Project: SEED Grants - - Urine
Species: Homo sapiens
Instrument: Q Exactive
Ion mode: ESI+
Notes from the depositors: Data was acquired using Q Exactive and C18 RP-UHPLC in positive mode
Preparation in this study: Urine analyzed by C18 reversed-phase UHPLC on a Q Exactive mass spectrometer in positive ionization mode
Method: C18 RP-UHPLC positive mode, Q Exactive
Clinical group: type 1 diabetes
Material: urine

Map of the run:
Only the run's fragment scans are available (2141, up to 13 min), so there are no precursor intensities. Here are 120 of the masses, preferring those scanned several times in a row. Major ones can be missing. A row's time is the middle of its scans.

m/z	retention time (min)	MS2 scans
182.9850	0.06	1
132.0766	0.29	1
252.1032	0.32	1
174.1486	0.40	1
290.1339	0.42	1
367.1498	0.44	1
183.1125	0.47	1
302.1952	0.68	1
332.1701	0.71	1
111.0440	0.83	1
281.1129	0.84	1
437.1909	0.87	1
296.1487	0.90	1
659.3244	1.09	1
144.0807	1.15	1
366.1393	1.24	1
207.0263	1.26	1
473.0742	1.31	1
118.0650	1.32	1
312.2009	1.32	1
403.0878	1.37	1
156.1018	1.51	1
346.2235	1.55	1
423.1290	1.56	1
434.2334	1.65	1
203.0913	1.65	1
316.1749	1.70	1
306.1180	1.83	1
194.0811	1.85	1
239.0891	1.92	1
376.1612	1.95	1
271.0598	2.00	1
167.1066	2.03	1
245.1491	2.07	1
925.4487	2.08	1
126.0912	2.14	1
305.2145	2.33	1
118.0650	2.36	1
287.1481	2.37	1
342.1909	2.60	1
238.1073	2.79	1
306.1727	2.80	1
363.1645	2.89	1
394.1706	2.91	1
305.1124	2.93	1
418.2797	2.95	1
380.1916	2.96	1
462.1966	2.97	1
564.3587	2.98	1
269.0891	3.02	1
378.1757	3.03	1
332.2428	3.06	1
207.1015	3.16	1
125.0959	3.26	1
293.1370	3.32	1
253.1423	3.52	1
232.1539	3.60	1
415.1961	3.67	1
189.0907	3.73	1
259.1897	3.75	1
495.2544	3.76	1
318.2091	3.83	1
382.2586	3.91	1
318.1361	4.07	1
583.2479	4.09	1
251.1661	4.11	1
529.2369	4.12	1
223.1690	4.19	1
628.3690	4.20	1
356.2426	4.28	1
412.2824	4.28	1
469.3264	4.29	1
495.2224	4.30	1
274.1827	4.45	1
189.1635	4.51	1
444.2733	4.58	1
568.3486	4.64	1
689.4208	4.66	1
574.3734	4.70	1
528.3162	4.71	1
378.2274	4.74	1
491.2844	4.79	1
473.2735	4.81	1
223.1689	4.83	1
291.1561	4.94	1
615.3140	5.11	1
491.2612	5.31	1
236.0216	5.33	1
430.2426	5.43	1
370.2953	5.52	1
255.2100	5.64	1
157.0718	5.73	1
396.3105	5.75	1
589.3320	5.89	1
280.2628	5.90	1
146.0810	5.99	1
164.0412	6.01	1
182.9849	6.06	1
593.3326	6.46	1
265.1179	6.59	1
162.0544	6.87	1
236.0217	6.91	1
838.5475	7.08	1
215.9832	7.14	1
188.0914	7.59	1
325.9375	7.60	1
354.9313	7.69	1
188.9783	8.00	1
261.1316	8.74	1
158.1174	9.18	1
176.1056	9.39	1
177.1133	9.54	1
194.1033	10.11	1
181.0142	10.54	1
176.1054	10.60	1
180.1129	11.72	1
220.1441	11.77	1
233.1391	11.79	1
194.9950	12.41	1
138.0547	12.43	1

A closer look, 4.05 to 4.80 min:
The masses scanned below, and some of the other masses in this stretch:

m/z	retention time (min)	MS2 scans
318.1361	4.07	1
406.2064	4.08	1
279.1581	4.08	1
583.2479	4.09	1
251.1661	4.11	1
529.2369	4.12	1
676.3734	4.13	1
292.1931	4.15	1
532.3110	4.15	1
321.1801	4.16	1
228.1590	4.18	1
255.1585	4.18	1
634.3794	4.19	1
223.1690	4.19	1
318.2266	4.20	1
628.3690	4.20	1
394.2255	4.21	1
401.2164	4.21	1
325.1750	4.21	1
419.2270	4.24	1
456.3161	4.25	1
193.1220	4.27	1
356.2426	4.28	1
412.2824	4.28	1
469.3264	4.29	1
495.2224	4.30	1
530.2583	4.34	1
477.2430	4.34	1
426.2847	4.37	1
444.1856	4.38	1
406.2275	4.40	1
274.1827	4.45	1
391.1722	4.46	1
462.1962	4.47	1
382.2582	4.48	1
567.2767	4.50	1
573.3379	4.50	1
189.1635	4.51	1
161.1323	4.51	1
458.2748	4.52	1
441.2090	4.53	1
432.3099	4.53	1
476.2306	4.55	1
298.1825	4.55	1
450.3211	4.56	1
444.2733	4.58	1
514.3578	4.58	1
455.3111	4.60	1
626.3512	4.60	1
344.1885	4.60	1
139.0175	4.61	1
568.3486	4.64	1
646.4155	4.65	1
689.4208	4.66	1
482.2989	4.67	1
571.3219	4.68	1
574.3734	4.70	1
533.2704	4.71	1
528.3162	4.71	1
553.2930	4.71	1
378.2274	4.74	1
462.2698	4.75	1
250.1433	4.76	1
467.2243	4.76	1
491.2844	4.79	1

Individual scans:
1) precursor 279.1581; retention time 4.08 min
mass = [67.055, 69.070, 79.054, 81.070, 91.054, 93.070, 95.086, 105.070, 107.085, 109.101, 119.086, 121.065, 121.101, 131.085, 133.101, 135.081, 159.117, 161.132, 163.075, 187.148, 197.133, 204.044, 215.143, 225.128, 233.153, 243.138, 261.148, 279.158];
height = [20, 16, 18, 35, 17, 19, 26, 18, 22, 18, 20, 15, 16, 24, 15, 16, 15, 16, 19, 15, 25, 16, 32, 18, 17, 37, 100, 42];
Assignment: Ion formula C16H23O4+; adduct and structure open. (p = 1.00).
Peak formulas, by exact mass: 279.158 C16H23O4+ (precursor); 261.148 C16H21O3+ (loss of H2O); 243.138 C16H19O2+ (loss of 2 H2O); 233.153 C15H21O2+ (loss of CH2O2); 225.128 C16H17O+ (loss of 3 H2O); 215.143 C15H19O+ (loss of CH2O2 + H2O); 197.133 C15H17+; 187.148 C14H19+ (loss of C2H4O4); 163.075 C10H11O2+; 161.132 C12H17+; 159.117 C12H15+; 135.081 C9H11O+; 133.101 C10H13+; 131.085 C10H11+; 121.101 C9H13+; 121.065 C8H9O+; 119.086 C9H11+; 109.101 C8H13+; 107.085 C8H11+; 105.070 C8H9+; 95.086 C7H11+; 93.070 C7H9+; 91.054 C7H7+; 81.070 C6H9+; 79.054 C6H7+; 69.070 C5H9+; 67.055 C5H7+

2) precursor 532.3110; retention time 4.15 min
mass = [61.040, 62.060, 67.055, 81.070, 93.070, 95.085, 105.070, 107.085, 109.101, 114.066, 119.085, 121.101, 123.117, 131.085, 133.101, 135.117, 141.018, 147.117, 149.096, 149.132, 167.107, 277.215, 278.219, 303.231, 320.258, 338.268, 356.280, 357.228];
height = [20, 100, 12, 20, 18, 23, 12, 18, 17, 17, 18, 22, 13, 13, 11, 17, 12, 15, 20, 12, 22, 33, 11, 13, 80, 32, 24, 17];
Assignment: Ion formula C26H46NO10+; adduct and structure open. (p = 0.94).
Peak formulas, by exact mass: 357.228 C19H33O6+; 356.280 C20H38NO4+; 338.268 C20H36NO3+; 320.258 C20H34NO2+; 303.231 C20H31O2+; 277.215 C18H29O2+; 167.107 C10H15O2+; 149.132 C11H17+; 149.096 C10H13O+; 147.117 C11H15+; 141.018 C6H5O4+; 135.117 C10H15+; 133.101 C10H13+; 131.085 C10H11+; 123.117 C9H15+; 121.101 C9H13+; 119.085 C9H11+; 109.101 C8H13+; 107.085 C8H11+; 105.070 C8H9+; 95.085 C7H11+; 93.070 C7H9+; 81.070 C6H9+; 67.055 C5H7+; 62.060 C2H8NO+

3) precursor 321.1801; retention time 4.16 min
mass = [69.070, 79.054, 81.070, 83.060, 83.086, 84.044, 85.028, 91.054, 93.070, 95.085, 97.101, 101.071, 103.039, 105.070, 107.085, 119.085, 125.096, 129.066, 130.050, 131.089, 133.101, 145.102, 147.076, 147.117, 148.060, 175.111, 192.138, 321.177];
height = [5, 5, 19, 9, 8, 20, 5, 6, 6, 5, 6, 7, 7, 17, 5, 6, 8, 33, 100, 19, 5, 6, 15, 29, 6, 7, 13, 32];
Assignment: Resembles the [M+H]+ spectrum of FA 10:3 amide of glutamine (m/z 295.1652); the precursor differs by +C2H2. 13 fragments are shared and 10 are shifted. Likely C17H24N2O4, observed as [M+H]+. The link is tentative.
Peak formulas, by exact mass: 321.177 C17H25N2O4+ (precursor); 192.138 C12H18NO+; 175.111 C12H15O+; 147.117 C11H15+; 147.076 C5H11N2O3+; 145.102 C11H13+; 133.101 C10H13+; 130.050 C5H8NO3+; 129.066 C5H9N2O2+; 119.085 C9H11+; 107.085 C8H11+; 105.070 C8H9+; 101.071 C4H9N2O+; 95.085 C7H11+; 93.070 C7H9+; 91.054 C7H7+; 84.044 C4H6NO+; 83.060 C4H7N2+; 81.070 C6H9+; 79.054 C6H7+

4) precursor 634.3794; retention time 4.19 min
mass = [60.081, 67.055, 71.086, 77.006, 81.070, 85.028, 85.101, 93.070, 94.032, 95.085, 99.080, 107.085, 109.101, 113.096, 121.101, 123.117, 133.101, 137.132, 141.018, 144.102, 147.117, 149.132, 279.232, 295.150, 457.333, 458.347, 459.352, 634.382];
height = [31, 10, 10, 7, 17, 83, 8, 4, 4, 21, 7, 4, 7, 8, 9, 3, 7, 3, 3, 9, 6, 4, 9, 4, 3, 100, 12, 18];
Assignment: Ion C31H56NO12+, likely [M+H]+ of C31H55NO12; structure open. (p = 0.95). Class: Fatty Acyls.
Peak formulas, by exact mass: 634.382 C31H56NO12+ (precursor); 458.347 C25H48NO6+; 279.232 C18H31O2+; 147.117 C11H15+; 144.102 C7H14NO2+; 133.101 C10H13+; 121.101 C9H13+; 113.096 C7H13O+; 109.101 C8H13+; 99.080 C6H11O+; 95.085 C7H11+; 85.101 C6H13+; 85.028 C4H5O2+; 81.070 C6H9+; 71.086 C5H11+; 67.055 C5H7+; 60.081 C3H10N+

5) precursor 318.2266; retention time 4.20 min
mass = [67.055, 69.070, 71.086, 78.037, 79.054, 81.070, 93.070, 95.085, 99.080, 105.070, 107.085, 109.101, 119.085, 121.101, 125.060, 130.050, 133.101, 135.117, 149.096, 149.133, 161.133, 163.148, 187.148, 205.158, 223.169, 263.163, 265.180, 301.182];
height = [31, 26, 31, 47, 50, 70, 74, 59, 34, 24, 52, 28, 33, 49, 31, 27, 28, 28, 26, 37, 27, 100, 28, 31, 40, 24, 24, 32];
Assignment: Ion formula C16H32NO5+; adduct and structure open. (p = 0.99).
Peak formulas, by exact mass: 265.180 C16H25O3+ (loss of 2 H2O + NH3); 223.169 C14H23O2+; 205.158 C14H21O+; 187.148 C14H19+; 163.148 C12H19+; 161.133 C12H17+; 149.133 C11H17+; 149.096 C10H13O+; 135.117 C10H15+; 133.101 C10H13+; 125.060 C7H9O2+; 121.101 C9H13+; 119.085 C9H11+; 109.101 C8H13+; 107.085 C8H11+; 105.070 C8H9+; 99.080 C6H11O+; 95.085 C7H11+; 93.070 C7H9+; 81.070 C6H9+; 79.054 C6H7+; 71.086 C5H11+; 69.070 C5H9+; 67.055 C5H7+

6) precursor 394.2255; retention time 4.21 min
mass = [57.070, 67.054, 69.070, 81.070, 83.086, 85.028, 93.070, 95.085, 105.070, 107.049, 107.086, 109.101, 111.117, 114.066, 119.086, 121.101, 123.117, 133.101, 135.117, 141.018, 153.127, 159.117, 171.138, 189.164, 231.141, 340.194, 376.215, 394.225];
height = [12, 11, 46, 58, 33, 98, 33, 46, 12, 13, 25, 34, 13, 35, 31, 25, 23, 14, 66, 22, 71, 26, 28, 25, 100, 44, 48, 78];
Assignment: Best ion formula, uncertain: C18H36NO6S+. (p = 0.63).
Peak formulas, by exact mass: 394.225 C18H36NO6S+ (precursor); 376.215 C18H34NO5S+ (loss of H2O); 340.194 C18H30NO3S+ (loss of 3 H2O); 231.141 C12H23O2S+; 189.164 C14H21+; 171.138 C10H19O2+; 159.117 C12H15+; 153.127 C10H17O+; 141.018 C6H5O4+; 135.117 C10H15+; 133.101 C10H13+; 123.117 C9H15+; 121.101 C9H13+; 119.086 C9H11+; 111.117 C8H15+; 109.101 C8H13+; 107.086 C8H11+; 107.049 C7H7O+; 105.070 C8H9+; 95.085 C7H11+; 93.070 C7H9+; 85.028 C4H5O2+; 83.086 C6H11+; 81.070 C6H9+; 69.070 C5H9+; 67.054 C5H7+; 57.070 C4H9+

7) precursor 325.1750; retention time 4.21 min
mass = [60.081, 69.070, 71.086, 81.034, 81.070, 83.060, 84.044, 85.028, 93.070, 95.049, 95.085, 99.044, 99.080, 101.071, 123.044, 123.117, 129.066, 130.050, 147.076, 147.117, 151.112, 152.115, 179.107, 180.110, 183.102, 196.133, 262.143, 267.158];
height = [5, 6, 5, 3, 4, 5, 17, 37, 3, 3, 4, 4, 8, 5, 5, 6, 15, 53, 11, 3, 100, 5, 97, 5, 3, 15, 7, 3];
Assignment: Ion C16H25N2O5+, likely [M+H]+ of C16H24N2O5; structure open. (p = 0.96). Class: Carboxylic acids and derivatives.
Peak formulas, by exact mass: 262.143 C15H20NO3+ (loss of CH5NO2); 196.133 C11H18NO2+; 179.107 C11H15O2+; 151.112 C10H15O+; 147.076 C5H11N2O3+; 130.050 C5H8NO3+; 129.066 C5H9N2O2+; 123.117 C9H15+; 123.044 C7H7O2+; 101.071 C4H9N2O+; 99.080 C6H11O+; 95.085 C7H11+; 85.028 C4H5O2+; 84.044 C4H6NO+; 83.060 C4H7N2+; 81.070 C6H9+; 71.086 C5H11+; 69.070 C5H9+; 60.081 C3H10N+

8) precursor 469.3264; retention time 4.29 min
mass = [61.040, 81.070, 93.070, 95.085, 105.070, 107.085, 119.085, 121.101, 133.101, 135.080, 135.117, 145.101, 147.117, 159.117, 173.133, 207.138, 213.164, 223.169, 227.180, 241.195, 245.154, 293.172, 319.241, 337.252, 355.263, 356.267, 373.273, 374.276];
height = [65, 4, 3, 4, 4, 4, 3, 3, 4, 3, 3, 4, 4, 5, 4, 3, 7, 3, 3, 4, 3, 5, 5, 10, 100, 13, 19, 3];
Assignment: Ion C25H45N2O6+, likely [M+NH4]+ of C25H41NO6; structure open. (p = 0.84).
Peak formulas, by exact mass: 373.273 C24H37O3+; 355.263 C24H35O2+; 337.252 C24H33O+; 319.241 C24H31+; 293.172 C12H25N2O6+; 241.195 C18H25+; 213.164 C16H21+; 159.117 C12H15+; 145.101 C11H13+; 133.101 C10H13+; 107.085 C8H11+; 95.085 C7H11+; 81.070 C6H9+
Structure candidates for C25H41NO6 [M+NH4]+, most likely first: CC(CCC(=O)O)C1CCC2C3C(O)CC4CC(OC(N)=O)CCC4(C)C3CC(O)C12C (in silico) 0.22; not listed 0.78

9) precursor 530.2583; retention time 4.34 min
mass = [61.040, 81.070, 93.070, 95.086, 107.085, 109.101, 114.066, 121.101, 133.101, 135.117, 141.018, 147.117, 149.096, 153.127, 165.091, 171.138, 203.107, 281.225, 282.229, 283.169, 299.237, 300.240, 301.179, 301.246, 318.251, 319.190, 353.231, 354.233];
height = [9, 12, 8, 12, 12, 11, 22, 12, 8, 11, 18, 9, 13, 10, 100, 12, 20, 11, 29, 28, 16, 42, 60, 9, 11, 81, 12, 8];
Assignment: Ion C25H40NO11+, likely [M+NH4]+ of C25H36O11; structure open. (p = 0.97).
Peak formulas, by exact mass: 353.231 C20H33O5+; 319.190 C19H27O4+; 301.179 C19H25O3+; 299.237 C21H31O+; 283.169 C19H23O2+; 203.107 C13H15O2+; 171.138 C10H19O2+; 165.091 C10H13O2+; 153.127 C10H17O+; 149.096 C10H13O+; 147.117 C11H15+; 141.018 C6H5O4+; 135.117 C10H15+; 133.101 C10H13+; 121.101 C9H13+; 109.101 C8H13+; 107.085 C8H11+; 95.086 C7H11+; 93.070 C7H9+; 81.070 C6H9+

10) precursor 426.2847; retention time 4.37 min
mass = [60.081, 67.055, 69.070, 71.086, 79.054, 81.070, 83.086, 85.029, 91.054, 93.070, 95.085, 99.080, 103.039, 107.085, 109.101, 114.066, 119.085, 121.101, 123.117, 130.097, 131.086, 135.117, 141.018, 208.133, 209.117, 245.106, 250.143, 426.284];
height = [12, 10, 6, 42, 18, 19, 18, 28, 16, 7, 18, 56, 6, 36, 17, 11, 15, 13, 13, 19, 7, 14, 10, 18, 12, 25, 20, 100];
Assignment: Level 3: CAR 16:3;O2 | C23H39NO6 | [M+H]+. Only the carbons, unsaturation and extra oxygens of the chain are known.
Peak formulas, by exact mass: 426.284 C23H40NO6+ (precursor); 250.143 C14H20NO3+; 209.117 C12H17O3+; 208.133 C12H18NO2+; 141.018 C6H5O4+; 135.117 C10H15+; 131.086 C10H11+; 123.117 C9H15+; 121.101 C9H13+; 119.085 C9H11+; 109.101 C8H13+; 107.085 C8H11+; 103.039 C4H7O3+; 99.080 C6H11O+; 95.085 C7H11+; 93.070 C7H9+; 91.054 C7H7+; 85.029 C4H5O2+; 83.086 C6H11+; 81.070 C6H9+; 79.054 C6H7+; 71.086 C5H11+; 69.070 C5H9+; 67.055 C5H7+; 60.081 C3H10N+

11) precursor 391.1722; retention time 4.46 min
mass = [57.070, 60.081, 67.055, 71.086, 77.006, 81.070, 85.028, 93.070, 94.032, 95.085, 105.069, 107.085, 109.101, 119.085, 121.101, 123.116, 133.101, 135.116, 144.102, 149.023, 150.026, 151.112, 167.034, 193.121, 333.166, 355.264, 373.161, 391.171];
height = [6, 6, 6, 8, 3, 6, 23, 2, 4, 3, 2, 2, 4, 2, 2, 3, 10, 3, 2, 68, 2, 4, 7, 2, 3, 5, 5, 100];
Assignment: Best ion formula, uncertain: C19H28NaO7+. The call may need more than this one scan. (p = 0.57).
Peak formulas, by exact mass: 391.171 C19H28NaO7+ (precursor); 373.161 C19H26NaO6+ (loss of H2O); 167.034 C8H7O4+; 151.112 C10H15O+; 149.023 C8H5O3+; 135.116 C10H15+; 133.101 C10H13+; 109.101 C8H13+; 95.085 C7H11+; 85.028 C4H5O2+; 81.070 C6H9+; 71.086 C5H11+; 67.055 C5H7+; 57.070 C4H9+

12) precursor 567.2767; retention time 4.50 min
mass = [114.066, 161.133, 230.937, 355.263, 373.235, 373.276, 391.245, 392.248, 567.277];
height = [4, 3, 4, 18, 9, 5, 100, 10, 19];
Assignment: Ion C27H44NaO11+, likely [M+Na]+ of C27H44O11; structure open. (p = 0.86).
Peak formulas, by exact mass: 567.277 C27H44NaO11+ (precursor); 391.245 C21H36NaO5+; 373.235 C21H34NaO4+; 355.263 C24H35O2+

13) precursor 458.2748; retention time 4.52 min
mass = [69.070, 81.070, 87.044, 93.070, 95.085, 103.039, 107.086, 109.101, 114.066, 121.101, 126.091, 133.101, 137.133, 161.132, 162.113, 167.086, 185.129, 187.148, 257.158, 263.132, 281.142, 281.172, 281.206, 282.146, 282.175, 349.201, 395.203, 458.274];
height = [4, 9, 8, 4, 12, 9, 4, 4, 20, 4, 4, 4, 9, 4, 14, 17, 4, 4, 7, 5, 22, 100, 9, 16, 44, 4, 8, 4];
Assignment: Fragments with one fitting formula: 167.086 C13H11+, 162.113 C7H16NO3+, 137.133 C10H17+, 114.066 C4H8N3O+, 103.039 C4H7O3+, 95.085 C7H11+, 87.044 C4H7O2+, 81.070 C6H9+.

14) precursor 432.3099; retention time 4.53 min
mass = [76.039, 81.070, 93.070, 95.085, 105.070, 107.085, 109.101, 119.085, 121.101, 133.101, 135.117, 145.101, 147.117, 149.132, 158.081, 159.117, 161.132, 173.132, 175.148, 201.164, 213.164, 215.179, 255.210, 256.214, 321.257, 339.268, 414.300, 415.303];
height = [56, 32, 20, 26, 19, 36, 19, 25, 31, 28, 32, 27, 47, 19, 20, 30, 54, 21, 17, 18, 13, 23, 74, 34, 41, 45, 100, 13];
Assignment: Ion formula C26H42NO4+; adduct and structure open. (p = 1.00).
Peak formulas, by exact mass: 414.300 C26H40NO3+ (loss of H2O); 339.268 C24H35O+ (loss of C2H7NO3); 321.257 C24H33+; 255.210 C19H27+; 215.179 C16H23+; 213.164 C16H21+; 201.164 C15H21+; 175.148 C13H19+; 173.132 C13H17+; 161.132 C12H17+; 159.117 C12H15+; 158.081 C7H12NO3+; 149.132 C11H17+; 147.117 C11H15+; 145.101 C11H13+; 135.117 C10H15+; 133.101 C10H13+; 121.101 C9H13+; 119.085 C9H11+; 109.101 C8H13+; 107.085 C8H11+; 105.070 C8H9+; 95.085 C7H11+; 93.070 C7H9+; 81.070 C6H9+; 76.039 C2H6NO2+

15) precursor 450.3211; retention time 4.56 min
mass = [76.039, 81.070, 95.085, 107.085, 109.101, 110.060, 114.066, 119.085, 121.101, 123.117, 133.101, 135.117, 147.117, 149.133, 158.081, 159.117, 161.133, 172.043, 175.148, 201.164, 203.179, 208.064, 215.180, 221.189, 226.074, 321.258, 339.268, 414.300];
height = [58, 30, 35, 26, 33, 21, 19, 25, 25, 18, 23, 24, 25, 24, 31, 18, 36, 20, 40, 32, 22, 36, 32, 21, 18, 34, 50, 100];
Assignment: Level 3: C26H43NO5 | [M+H]+ | Glycoursodeoxycholic acid or isomer | CC(CCC(=O)NCC(=O)O)C1CCC2C3C(O)CC4CC(O)CCC4(C)C3CCC12C Alternative with the same formula: glycodeoxycholic acid (CC(CCC(=O)NCC(=O)O)C1CCC2C3CCC4CC(O)CCC4(C)C3CC(O)C12C).
Peak formulas, by exact mass: 414.300 C26H40NO3+ (loss of 2 H2O); 339.268 C24H35O+; 321.258 C24H33+; 215.180 C16H23+; 203.179 C15H23+; 201.164 C15H21+; 175.148 C13H19+; 161.133 C12H17+; 159.117 C12H15+; 158.081 C7H12NO3+; 149.133 C11H17+; 147.117 C11H15+; 135.117 C10H15+; 133.101 C10H13+; 121.101 C9H13+; 119.085 C9H11+; 109.101 C8H13+; 107.085 C8H11+; 95.085 C7H11+; 81.070 C6H9+; 76.039 C2H6NO2+

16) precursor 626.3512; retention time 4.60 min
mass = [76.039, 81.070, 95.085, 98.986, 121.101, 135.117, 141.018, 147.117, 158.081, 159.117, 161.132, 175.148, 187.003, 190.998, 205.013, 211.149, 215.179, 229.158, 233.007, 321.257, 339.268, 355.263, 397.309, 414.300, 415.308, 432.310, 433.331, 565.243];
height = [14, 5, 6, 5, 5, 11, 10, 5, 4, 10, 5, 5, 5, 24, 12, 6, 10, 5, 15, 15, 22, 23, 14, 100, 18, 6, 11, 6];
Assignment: Ion C32H52NO11+, likely [M+H]+ of C32H51NO11; structure open. (p = 0.85). Class: Steroids and steroid derivatives. This scan alone may not settle the call.
Peak formulas, by exact mass: 433.331 C27H45O4+; 432.310 C26H42NO4+; 415.308 C26H41NO3+•; 414.300 C26H40NO3+; 397.309 C27H41O2+; 355.263 C24H35O2+; 339.268 C24H35O+; 321.257 C24H33+; 229.158 C16H21O+; 215.179 C16H23+; 211.149 C16H19+; 175.148 C13H19+; 161.132 C12H17+; 159.117 C12H15+; 158.081 C7H12NO3+; 147.117 C11H15+; 141.018 C6H5O4+; 135.117 C10H15+; 121.101 C9H13+; 95.085 C7H11+; 81.070 C6H9+; 76.039 C2H6NO2+
Structure candidates for C32H51NO11 [M+H]+, most likely first: Glycochenodeoxycholic acid 3-glucuronide, CC(CCC(=O)NCC(=O)O)C1CCC2C3C(O)CC4CC(OC5OC(C(=O)O)C(O)C(O)C5O)CCC4(C)C3CCC12C 0.14; CC(CCC(=O)NCC(=O)O)C1CCC2C3CCC4CC(OC5OC(C(=O)O)C(O)C(O)C5O)CCC4(C)C3CC(O)C12C (in silico) 0.09; not listed 0.77

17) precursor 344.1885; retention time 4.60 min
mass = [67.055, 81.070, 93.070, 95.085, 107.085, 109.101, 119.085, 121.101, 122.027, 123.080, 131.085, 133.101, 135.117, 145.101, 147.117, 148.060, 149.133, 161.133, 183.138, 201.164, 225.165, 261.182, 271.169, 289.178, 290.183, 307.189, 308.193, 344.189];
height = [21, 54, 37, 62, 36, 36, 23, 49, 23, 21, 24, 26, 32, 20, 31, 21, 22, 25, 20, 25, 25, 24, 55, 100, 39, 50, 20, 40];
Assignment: Ion formula C17H30NO4S+; adduct and structure open. (p = 0.92). Class: Carboxylic acids and derivatives. This scan alone may not settle the call.
Peak formulas, by exact mass: 344.189 C17H30NO4S+ (precursor); 201.164 C15H21+; 183.138 C11H19O2+; 161.133 C12H17+; 149.133 C11H17+; 148.060 C5H10NO4+; 147.117 C11H15+; 145.101 C11H13+; 135.117 C10H15+; 133.101 C10H13+; 131.085 C10H11+; 123.080 C8H11O+; 122.027 C3H8NO2S+; 121.101 C9H13+; 119.085 C9H11+; 109.101 C8H13+; 107.085 C8H11+; 95.085 C7H11+; 93.070 C7H9+; 81.070 C6H9+; 67.055 C5H7+

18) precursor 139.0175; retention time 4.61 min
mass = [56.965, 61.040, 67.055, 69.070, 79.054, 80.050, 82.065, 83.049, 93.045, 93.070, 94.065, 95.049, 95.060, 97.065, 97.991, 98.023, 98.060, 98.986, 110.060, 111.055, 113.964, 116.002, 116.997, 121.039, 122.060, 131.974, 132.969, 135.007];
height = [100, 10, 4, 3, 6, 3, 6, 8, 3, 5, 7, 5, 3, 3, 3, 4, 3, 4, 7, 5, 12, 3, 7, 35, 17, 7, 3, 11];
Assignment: Probably not a sample metabolite as such: calcium adduct ion, CaC4H7N2O+. This scan alone may not settle the call. (p = 0.90)

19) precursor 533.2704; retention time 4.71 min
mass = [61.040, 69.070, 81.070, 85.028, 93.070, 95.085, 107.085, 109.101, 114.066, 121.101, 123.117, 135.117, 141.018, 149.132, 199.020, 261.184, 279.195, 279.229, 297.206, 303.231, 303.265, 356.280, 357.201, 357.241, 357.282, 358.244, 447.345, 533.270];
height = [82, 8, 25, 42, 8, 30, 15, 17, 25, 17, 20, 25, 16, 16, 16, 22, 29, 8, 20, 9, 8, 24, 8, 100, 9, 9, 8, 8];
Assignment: Ion C27H42NaO9+, likely [M+Na]+ of C27H42O9; structure open. (p = 0.93).
Peak formulas, by exact mass: 533.270 C27H42NaO9+ (precursor); 357.241 C21H34NaO3+; 303.265 C19H36NaO+; 303.231 C20H31O2+; 297.206 C17H29O4+; 279.229 C16H32NaO2+; 279.195 C17H27O3+; 261.184 C17H25O2+; 199.020 C6H8NaO6+; 149.132 C11H17+; 141.018 C6H5O4+; 135.117 C10H15+; 123.117 C9H15+; 121.101 C9H13+; 109.101 C8H13+; 107.085 C8H11+; 95.085 C7H11+; 93.070 C7H9+; 85.028 C4H5O2+; 81.070 C6H9+; 69.070 C5H9+

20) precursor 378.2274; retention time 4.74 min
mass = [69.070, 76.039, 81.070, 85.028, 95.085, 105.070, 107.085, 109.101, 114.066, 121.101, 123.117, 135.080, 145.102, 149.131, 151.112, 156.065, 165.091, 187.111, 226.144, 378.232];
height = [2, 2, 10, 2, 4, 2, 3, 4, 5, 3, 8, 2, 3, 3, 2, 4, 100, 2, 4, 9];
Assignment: Ion formula C21H32NO5+; adduct and structure open. (p = 0.98). Class: Carboxylic acids and derivatives.
Peak formulas, by exact mass: 226.144 C12H20NO3+; 165.091 C10H13O2+; 123.117 C9H15+; 81.070 C6H9+

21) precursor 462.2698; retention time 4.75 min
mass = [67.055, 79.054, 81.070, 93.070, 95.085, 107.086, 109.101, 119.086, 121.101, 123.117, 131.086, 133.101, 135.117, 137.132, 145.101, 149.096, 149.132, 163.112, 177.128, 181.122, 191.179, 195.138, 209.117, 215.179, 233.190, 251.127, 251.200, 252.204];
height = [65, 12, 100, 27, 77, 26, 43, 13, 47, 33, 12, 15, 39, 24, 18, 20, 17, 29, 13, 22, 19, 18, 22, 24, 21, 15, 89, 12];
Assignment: Ion C22H40NO9+, likely [M+NH4]+ of C22H36O9; structure open. (p = 0.93).
Peak formulas, by exact mass: 251.200 C16H27O2+; 251.127 C14H19O4+; 233.190 C16H25O+; 215.179 C16H23+; 209.117 C12H17O3+; 195.138 C12H19O2+; 191.179 C14H23+; 181.122 C11H17O2+; 177.128 C12H17O+; 163.112 C11H15O+; 149.132 C11H17+; 149.096 C10H13O+; 145.101 C11H13+; 137.132 C10H17+; 135.117 C10H15+; 133.101 C10H13+; 131.086 C10H11+; 123.117 C9H15+; 121.101 C9H13+; 119.086 C9H11+; 109.101 C8H13+; 107.086 C8H11+; 95.085 C7H11+; 93.070 C7H9+; 81.070 C6H9+; 79.054 C6H7+; 67.055 C5H7+

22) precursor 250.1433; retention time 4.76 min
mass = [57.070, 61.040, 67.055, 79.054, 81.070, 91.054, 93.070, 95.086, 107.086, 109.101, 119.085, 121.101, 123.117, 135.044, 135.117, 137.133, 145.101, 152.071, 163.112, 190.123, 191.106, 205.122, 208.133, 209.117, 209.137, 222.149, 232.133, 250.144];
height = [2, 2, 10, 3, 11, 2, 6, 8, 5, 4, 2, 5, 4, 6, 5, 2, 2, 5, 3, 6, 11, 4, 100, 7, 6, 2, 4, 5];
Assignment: Ion formula C14H20NO3+; adduct and structure open. (p = 0.99).
Peak formulas, by exact mass: 250.144 C14H20NO3+ (precursor); 209.117 C12H17O3+ (loss of C2H3N); 208.133 C12H18NO2+ (loss of C2H2O); 205.122 C13H17O2+ (loss of CH3NO); 191.106 C12H15O2+ (loss of C2H5NO); 190.123 C12H16NO+ (loss of C2H4O2); 152.071 C8H10NO2+ (loss of C6H10O); 135.117 C10H15+; 135.044 C8H7O2+; 121.101 C9H13+; 109.101 C8H13+; 107.086 C8H11+; 95.086 C7H11+; 93.070 C7H9+; 81.070 C6H9+; 67.055 C5H7+

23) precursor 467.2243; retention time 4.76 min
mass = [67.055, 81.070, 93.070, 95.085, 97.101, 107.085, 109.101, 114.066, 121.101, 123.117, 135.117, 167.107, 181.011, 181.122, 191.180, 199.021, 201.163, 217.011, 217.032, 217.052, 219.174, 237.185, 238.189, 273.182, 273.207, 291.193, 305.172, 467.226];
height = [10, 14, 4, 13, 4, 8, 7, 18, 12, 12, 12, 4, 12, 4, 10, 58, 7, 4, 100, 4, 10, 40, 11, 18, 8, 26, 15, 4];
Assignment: Comes out with scan 21, and together they fit one molecule, C22H36O9, as [M+NH4]+ there and [M+Na]+ here. So this ion is probably C22H36NaO9+.
Peak formulas, by exact mass: 467.226 C22H36NaO9+ (precursor); 305.172 C16H26NaO4+; 291.193 C16H28NaO3+; 273.207 C15H29O4+; 273.182 C16H26NaO2+; 237.185 C15H25O2+; 219.174 C15H23O+; 217.032 C6H10NaO7+; 201.163 C15H21+; 199.021 C6H8NaO6+; 191.180 C14H23+; 181.011 C6H6NaO5+; 135.117 C10H15+; 123.117 C9H15+; 121.101 C9H13+; 109.101 C8H13+; 107.085 C8H11+; 95.085 C7H11+; 93.070 C7H9+; 81.070 C6H9+; 67.055 C5H7+

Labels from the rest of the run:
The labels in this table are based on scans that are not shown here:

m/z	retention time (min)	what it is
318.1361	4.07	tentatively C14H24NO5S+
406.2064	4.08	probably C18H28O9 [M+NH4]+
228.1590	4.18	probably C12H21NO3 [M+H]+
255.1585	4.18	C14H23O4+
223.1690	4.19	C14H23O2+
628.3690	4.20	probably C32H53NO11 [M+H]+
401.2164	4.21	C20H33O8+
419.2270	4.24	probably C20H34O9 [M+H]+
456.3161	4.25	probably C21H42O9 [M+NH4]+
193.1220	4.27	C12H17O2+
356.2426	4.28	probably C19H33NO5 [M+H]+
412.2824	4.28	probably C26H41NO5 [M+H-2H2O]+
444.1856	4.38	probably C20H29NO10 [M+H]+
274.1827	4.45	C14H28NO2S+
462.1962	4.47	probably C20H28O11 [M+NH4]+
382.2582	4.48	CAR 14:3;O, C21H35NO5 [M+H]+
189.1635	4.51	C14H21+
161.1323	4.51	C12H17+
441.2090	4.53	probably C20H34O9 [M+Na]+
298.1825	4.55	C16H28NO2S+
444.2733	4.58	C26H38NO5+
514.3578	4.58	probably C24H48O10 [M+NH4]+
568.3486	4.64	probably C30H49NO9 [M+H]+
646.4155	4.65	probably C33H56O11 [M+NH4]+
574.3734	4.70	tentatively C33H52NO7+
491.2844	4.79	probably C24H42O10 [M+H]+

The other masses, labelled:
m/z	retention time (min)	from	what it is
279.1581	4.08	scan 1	C16H23O4+
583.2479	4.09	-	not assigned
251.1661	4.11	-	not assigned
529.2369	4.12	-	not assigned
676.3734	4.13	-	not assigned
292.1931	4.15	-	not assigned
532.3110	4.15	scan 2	C26H46NO10+
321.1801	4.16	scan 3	probably C17H24N2O4 [M+H]+
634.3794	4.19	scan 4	probably C31H55NO12 [M+H]+
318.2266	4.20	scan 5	C16H32NO5+
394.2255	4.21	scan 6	tentatively C18H36NO6S+
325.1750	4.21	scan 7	probably C16H24N2O5 [M+H]+
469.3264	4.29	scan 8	probably C25H41NO6 [M+NH4]+
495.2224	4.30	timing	probably [M+H-H2O]+ of the molecule that gives 530.2583 (C25H36O11)
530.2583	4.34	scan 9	probably C25H36O11 [M+NH4]+
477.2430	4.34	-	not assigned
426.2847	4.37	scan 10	CAR 16:3;O2, C23H39NO6 [M+H]+
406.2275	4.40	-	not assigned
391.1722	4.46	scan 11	tentatively C19H28NaO7+
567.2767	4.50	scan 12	probably C27H44O11 [M+Na]+
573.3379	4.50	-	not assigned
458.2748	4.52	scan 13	not assigned
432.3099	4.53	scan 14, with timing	probably [M+H-H2O]+ of the molecule that gives 450.3211 (tentatively Glycoursodeoxycholic acid or an isomer)
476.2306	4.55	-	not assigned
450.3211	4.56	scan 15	tentatively Glycoursodeoxycholic acid or an isomer, C26H43NO5 [M+H]+
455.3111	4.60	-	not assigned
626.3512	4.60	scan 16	probably C32H51NO11 [M+H]+
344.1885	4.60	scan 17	probably C17H30NO4S+
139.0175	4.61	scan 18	probably a calcium adduct ion
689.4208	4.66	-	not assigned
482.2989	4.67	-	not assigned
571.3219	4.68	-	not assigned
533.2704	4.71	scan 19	probably C27H42O9 [M+Na]+
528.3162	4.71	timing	probably [M+NH4]+ of the molecule that gives 533.2704 (C27H42O9)
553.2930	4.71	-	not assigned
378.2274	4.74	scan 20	C21H32NO5+
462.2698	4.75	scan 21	probably C22H36O9 [M+NH4]+
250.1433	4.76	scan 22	C14H20NO3+
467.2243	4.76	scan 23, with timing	probably [M+Na]+ of the molecule that gives 462.2698 (C22H36O9)

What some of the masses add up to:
- At 4.34 min, 2 masses probably come from one molecule, C25H36O11: 530.2583 [M+NH4]+ and 495.2224 [M+H-H2O]+.
- At 4.56 min, 2 masses probably come from one molecule, tentatively Glycoursodeoxycholic acid or an isomer (C26H43NO5): 450.3211 [M+H]+ and 432.3099 [M+H-H2O]+.
- At 4.71 min, 2 masses probably come from one molecule, C27H42O9: 533.2704 [M+Na]+ and 528.3162 [M+NH4]+.
- At 4.75 min, 2 masses probably come from one molecule, C22H36O9: 462.2698 [M+NH4]+ and 467.2243 [M+Na]+.